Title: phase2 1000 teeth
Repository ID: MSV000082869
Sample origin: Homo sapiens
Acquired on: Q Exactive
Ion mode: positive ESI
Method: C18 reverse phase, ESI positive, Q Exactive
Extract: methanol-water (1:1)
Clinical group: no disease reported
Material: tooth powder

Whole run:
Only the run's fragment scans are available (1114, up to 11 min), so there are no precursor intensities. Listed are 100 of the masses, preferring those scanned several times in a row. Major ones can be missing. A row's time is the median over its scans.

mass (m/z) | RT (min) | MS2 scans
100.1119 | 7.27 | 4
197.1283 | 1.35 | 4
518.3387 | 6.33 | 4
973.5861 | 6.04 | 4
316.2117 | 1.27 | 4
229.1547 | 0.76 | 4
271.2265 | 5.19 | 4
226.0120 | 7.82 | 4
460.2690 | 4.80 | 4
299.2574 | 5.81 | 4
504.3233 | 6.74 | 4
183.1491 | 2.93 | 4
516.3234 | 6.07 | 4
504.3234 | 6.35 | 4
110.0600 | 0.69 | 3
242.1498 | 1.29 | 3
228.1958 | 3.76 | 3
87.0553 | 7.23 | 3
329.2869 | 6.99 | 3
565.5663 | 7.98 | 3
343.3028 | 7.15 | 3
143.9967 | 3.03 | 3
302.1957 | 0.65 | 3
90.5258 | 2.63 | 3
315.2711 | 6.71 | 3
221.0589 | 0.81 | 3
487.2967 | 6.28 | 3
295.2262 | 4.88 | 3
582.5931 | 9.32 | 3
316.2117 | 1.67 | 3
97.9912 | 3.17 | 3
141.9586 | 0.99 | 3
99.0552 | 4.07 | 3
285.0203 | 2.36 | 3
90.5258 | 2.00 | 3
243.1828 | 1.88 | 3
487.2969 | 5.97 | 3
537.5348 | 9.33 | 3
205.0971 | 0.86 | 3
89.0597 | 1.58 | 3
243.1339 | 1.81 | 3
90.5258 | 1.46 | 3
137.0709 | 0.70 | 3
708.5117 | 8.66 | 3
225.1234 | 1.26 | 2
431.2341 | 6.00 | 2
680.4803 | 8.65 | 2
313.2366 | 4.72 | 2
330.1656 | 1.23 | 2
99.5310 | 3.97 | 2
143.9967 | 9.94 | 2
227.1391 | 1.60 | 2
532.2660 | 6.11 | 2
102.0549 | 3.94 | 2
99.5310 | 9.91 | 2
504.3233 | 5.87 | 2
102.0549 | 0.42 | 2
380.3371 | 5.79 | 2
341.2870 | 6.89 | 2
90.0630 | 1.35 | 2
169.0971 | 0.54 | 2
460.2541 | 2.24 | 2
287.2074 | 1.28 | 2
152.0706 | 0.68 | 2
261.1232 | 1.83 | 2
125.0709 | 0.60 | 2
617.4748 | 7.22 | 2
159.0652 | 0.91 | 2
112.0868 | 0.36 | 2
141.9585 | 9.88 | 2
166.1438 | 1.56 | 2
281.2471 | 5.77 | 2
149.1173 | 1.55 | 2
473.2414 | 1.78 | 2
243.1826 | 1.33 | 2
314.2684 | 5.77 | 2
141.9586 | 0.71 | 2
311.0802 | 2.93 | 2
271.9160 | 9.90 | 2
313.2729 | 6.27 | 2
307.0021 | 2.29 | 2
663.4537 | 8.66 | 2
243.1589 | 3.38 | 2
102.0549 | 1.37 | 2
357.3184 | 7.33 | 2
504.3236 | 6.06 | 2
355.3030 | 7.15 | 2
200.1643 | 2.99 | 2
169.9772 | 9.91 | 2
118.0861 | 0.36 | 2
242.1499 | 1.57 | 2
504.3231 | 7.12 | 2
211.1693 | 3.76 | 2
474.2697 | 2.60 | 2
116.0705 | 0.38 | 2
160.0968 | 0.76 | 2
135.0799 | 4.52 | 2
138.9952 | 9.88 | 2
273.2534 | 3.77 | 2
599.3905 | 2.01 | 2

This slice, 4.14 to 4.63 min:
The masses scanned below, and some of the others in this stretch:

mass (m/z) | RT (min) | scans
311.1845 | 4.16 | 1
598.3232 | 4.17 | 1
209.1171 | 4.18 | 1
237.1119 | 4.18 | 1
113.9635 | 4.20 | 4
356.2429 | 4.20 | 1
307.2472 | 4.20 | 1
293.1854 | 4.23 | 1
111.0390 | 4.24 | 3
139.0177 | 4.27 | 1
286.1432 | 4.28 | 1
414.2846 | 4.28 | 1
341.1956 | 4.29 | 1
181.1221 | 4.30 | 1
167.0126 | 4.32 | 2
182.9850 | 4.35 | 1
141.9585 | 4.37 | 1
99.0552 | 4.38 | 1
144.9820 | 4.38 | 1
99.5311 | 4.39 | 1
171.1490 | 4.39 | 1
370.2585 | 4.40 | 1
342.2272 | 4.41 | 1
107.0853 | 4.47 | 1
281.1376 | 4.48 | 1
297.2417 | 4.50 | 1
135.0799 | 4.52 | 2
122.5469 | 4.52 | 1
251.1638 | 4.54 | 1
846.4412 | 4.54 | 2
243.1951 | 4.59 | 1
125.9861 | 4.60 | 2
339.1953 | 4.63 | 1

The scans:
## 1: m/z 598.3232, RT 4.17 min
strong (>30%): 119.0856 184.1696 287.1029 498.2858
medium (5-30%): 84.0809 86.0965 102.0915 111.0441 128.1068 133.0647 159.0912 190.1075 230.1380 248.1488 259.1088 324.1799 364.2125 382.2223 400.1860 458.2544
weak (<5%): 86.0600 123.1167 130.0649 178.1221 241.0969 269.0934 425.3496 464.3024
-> Formula candidates: C31H44N5O7+ 0.08. Fragments with one fitting formula: 159.0912 C10H11N2+, 119.0856 C9H11+, 111.0441 C6H7O2+, 102.0915 C5H12NO+, 86.0965 C5H12N+, 84.0809 C5H10N+. Possible markers: 86.0965 (leucine or isoleucine immonium), 84.0809 (lysine or pipecolate immonium).

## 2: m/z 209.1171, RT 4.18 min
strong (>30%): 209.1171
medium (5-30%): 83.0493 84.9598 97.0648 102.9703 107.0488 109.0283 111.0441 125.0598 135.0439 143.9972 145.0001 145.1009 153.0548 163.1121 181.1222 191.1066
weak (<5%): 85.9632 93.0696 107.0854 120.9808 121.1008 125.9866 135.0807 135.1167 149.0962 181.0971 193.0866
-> Composition C12H17O3+; not identified further.
Peaks:
- 83.0493 = C5H7O+
- 93.0696 = C7H9+
- 97.0648 = C6H9O+
- 107.0488 = C7H7O+
- 107.0854 = C8H11+
- 109.0283 = C6H5O2+
- 111.0441 = C6H7O2+ loss of C6H10O
- 121.1008 = C9H13+ loss of C3H4O3
- 125.0598 = C7H9O2+ loss of C5H8O
- 135.0439 = C8H7O2+ loss of C4H10O
- 135.0807 = C9H11O+ loss of C3H6O2
- 135.1167 = C10H15+ loss of C2H2O3
- 145.1009 = C11H13+ loss of CH2O2 + H2O
- 149.0962 = C10H13O+ loss of C2H4O2
- 153.0548 = C8H9O3+ loss of C4H8
- 163.1121 = C11H15O+ loss of CH2O2
- 181.1222 = C11H17O2+ loss of CO
- 191.1066 = C12H15O2+ loss of H2O
- 193.0866 = C11H13O3+ loss of CH4
- 209.1171 = C12H17O3+ precursor

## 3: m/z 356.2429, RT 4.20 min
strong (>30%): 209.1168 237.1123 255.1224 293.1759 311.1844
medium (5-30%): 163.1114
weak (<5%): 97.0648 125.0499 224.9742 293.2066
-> C19H34NO5+; most likely C19H30O5 as [M+NH4]+. No structure assigned.
Peaks:
- 97.0648 = C6H9O+
- 163.1114 = C11H15O+
- 209.1168 = C12H17O3+
- 255.1224 = C13H19O5+
- 293.1759 = C17H25O4+
- 311.1844 = C17H27O5+ loss of C2H7N

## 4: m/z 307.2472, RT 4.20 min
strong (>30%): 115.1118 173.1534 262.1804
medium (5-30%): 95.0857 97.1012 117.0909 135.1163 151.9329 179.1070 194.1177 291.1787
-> C16H35O5+; most likely C16H34O5 as [M+H]+. No structure assigned. Likely class: Organooxygen compounds.
Peaks:
- 95.0857 = C7H11+
- 97.1012 = C7H13+
- 115.1118 = C7H15O+
- 117.0909 = C6H13O2+
- 135.1163 = C10H15+
- 173.1534 = C10H21O2+
Candidates for C16H34O5 [M+H]+, with the chance of each:
- CCCCOCC(C)OCC(C)OCC(C)OCC(C)O 19%
- 3-[3-[3-(3-butoxypropoxy)propoxy]propoxy]propan-1-ol, CCCCOCCCOCCCOCCCOCCCO 14%
- 2-[2-[2-(2-butoxypropoxy)propoxy]propoxy]propan-1-ol, CCCCOC(C)COC(C)COC(C)COC(C)CO 4%
- not listed 63%

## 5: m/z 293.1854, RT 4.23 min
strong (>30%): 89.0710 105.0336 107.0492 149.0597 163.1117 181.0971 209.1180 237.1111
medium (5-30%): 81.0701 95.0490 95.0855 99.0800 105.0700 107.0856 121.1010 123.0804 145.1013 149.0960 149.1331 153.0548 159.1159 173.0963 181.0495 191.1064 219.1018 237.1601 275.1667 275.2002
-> C16H25N2O3+; most likely C16H24N2O3 as [M+H]+. No structure assigned. A better scan would help confirm this.
Peaks:
- 81.0701 = C6H9+
- 89.0710 = C3H9N2O+
- 95.0490 = C6H7O+
- 95.0855 = C7H11+
- 99.0800 = C6H11O+
- 105.0336 = C7H5O+
- 105.0700 = C8H9+
- 107.0492 = C7H7O+
- 107.0856 = C8H11+
- 121.1010 = C9H13+
- 123.0804 = C8H11O+
- 145.1013 = C11H13+
- 149.0597 = C9H9O2+
- 149.0960 = C10H13O+
- 149.1331 = C11H17+
- 153.0548 = C8H9O3+
- 159.1159 = C12H15+
- 163.1117 = C11H15O+
- 173.0963 = C12H13O+
- 181.0971 = C9H13N2O2+
- 191.1064 = C12H15O2+
- 209.1180 = C12H17O3+ loss of C4H8N2
- 219.1018 = C13H15O3+ loss of C3H10N2
- 237.1601 = C13H21N2O2+ loss of C3H4O

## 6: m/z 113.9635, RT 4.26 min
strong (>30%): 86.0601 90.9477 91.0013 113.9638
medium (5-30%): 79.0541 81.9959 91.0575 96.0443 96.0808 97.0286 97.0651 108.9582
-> Not annotated.

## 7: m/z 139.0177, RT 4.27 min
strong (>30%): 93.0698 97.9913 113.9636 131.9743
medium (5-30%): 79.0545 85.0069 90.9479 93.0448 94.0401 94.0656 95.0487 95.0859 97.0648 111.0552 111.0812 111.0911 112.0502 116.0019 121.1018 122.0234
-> Likely inorganic or metal-containing ion. A better scan would help confirm this.

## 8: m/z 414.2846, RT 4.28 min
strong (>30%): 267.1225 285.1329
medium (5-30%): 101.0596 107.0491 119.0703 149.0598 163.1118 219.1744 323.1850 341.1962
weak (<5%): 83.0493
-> Composition C22H40NO6+; not identified further. Some main peaks are unassigned, so the spectrum may be mixed.

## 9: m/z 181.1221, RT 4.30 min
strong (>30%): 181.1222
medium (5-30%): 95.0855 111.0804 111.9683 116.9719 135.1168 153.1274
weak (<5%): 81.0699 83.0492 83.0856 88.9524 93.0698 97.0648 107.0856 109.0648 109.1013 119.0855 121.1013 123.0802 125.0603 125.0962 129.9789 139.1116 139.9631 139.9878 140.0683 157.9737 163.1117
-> C11H17O2+; most likely C11H16O2 as [M+H]+. No structure assigned.
Peaks:
- 81.0699 = C6H9+
- 83.0492 = C5H7O+ loss of C6H10O
- 83.0856 = C6H11+ loss of C5H6O2
- 93.0698 = C7H9+ loss of C4H8O2
- 95.0855 = C7H11+ loss of C4H6O2
- 97.0648 = C6H9O+ loss of C5H8O
- 107.0856 = C8H11+ loss of C3H6O2
- 109.0648 = C7H9O+ loss of C4H8O
- 109.1013 = C8H13+ loss of C3H4O2
- 111.0804 = C7H11O+ loss of C4H6O
- 119.0855 = C9H11+ loss of C2H6O2
- 121.1013 = C9H13+ loss of C2H4O2
- 123.0802 = C8H11O+ loss of C3H6O
- 125.0603 = C7H9O2+ loss of C4H8
- 125.0962 = C8H13O+ loss of C3H4O
- 135.1168 = C10H15+ loss of CH2O2
- 139.1116 = C9H15O+ loss of C2H2O
- 153.1274 = C10H17O+ loss of CO
- 163.1117 = C11H15O+ loss of H2O
- 181.1222 = C11H17O2+ precursor

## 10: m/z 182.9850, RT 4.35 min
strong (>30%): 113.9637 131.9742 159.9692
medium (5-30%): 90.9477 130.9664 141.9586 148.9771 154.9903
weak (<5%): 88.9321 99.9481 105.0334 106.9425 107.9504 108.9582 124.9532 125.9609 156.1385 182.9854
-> Likely inorganic or metal-containing ion.

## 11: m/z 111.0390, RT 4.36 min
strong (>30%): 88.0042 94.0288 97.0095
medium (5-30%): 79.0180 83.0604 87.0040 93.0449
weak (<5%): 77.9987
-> Unknown.

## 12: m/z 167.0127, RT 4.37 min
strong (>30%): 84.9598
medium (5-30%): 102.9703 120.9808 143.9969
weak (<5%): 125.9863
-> Likely inorganic or metal-containing ion.

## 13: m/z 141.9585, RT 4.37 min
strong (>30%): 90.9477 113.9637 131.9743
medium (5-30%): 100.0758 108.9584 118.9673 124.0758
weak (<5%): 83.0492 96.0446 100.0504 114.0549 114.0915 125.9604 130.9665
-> Reads as iron adduct ion (FeC3H4NO2+).

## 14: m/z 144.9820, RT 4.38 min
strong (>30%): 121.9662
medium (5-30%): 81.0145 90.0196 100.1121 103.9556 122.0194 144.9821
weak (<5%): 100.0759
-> Likely inorganic or metal-containing ion. A better scan would help confirm this.

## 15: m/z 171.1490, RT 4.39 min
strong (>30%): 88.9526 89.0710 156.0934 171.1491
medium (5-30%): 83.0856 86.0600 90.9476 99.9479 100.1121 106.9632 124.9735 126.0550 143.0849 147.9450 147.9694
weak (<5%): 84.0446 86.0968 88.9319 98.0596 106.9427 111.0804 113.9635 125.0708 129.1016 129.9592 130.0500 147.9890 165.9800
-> C9H19N2O+; most likely C9H18N2O as [M+H]+. No structure assigned.

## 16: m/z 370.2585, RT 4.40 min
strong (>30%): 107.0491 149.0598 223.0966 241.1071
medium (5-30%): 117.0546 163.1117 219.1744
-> Composition C20H36NO5+; not identified further.
Peaks:
- 107.0491 = C7H7O+
- 117.0546 = C5H9O3+
- 149.0598 = C9H9O2+
- 163.1117 = C11H15O+
- 219.1744 = C15H23O+
- 241.1071 = C12H17O5+

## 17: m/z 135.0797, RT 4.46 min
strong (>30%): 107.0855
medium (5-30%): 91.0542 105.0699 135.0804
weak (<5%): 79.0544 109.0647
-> C9H11O+; most likely C9H10O as [M+H]+. No structure assigned. Likely class: Benzene and substituted derivatives.
Peaks:
- 91.0542 = C7H7+ loss of C2H4O
- 105.0699 = C8H9+ loss of CH2O
- 107.0855 = C8H11+ loss of CO
- 109.0647 = C7H9O+ loss of C2H2
- 135.0804 = C9H11O+ precursor
Candidates for C9H10O [M+H]+, with the chance of each:
- 3,4-Dimethylbenzaldehyde, Cc1ccc(C=O)cc1C 15%
- 2,4-Dimethylbenzaldehyde, Cc1ccc(C=O)c(C)c1 7%
- 3,5-Dimethylbenzaldehyde, Cc1cc(C)cc(C=O)c1 4%
- not listed 74%

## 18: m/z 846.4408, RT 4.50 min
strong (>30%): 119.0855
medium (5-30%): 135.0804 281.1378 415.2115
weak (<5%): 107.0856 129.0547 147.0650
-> Ion formula probably C48H64NO12+. Another ion of the same compound would help confirm this.
Peaks:
- 107.0856 = C8H11+
- 119.0855 = C9H11+
- 135.0804 = C9H11O+
- 281.1378 = C15H21O5+
- 415.2115 = C24H31O6+

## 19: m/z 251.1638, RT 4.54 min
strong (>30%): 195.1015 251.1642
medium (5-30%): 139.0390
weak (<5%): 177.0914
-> [M+H]+ of C15H22O3; best candidate, uncertain: 3,5-Di-Tert-Butyl-4-Hydroxybenzoic Acid, CC(C)(C)c1cc(C(=O)O)cc(C(C)(C)C)c1O. Likely class: Benzene and substituted derivatives.
Peaks:
- 139.0390 = C7H7O3+
- 195.1015 = C11H15O3+ loss of C4H8
- 251.1642 = C15H23O3+ precursor
Candidates for C15H22O3 [M+H]+, with the chance of each:
- 3,5-Di-Tert-Butyl-4-Hydroxybenzoic Acid, CC(C)(C)c1cc(C(=O)O)cc(C(C)(C)C)c1O 57%
- not listed 43%

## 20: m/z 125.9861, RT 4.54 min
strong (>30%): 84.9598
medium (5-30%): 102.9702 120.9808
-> Reads as calcium adduct ion (CaC3H4NO2+).

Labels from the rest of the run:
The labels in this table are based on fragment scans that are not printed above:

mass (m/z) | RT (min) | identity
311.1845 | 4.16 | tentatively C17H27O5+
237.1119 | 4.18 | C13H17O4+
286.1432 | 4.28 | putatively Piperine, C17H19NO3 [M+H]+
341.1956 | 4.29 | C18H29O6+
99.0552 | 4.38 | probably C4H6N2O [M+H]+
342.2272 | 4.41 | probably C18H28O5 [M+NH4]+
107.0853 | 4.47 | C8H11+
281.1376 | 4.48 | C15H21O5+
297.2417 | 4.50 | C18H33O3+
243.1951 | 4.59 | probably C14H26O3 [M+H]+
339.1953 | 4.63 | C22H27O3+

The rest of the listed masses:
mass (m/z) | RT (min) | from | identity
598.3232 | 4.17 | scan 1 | no label
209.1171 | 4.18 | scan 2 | C12H17O3+
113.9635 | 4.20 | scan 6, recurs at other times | no label (perhaps background, or a peak's tail)
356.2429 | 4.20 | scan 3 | probably C19H30O5 [M+NH4]+
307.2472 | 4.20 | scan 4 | probably C16H34O5 [M+H]+
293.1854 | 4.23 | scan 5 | probably C16H24N2O3 [M+H]+
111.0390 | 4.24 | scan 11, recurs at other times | no label (perhaps background, or a peak's tail)
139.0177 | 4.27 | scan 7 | probably an inorganic or metal-containing ion
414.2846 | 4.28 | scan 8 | probably C22H40NO6+ (the spectrum may be mixed)
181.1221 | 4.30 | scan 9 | probably C11H16O2 [M+H]+
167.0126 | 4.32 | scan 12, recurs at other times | probably an inorganic or metal-containing ion (perhaps background, or a peak's tail)
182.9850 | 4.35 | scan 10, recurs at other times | probably an inorganic or metal-containing ion (perhaps background, or a peak's tail)
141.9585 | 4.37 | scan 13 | probably an iron adduct ion
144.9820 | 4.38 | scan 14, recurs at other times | probably an inorganic or metal-containing ion (perhaps background, or a peak's tail)
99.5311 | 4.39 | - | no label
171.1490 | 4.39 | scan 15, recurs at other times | probably C9H18N2O [M+H]+ (perhaps background, or a peak's tail)
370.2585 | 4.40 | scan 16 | C20H36NO5+
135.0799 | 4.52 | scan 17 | probably C9H10O [M+H]+
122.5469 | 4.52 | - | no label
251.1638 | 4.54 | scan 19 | tentatively 3,5-Di-Tert-Butyl-4-Hydroxybenzoic Acid, C15H22O3 [M+H]+, usually a lab contaminant
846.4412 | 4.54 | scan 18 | tentatively C48H64NO12+
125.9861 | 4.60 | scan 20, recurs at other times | probably a calcium adduct ion (perhaps background, or a peak's tail)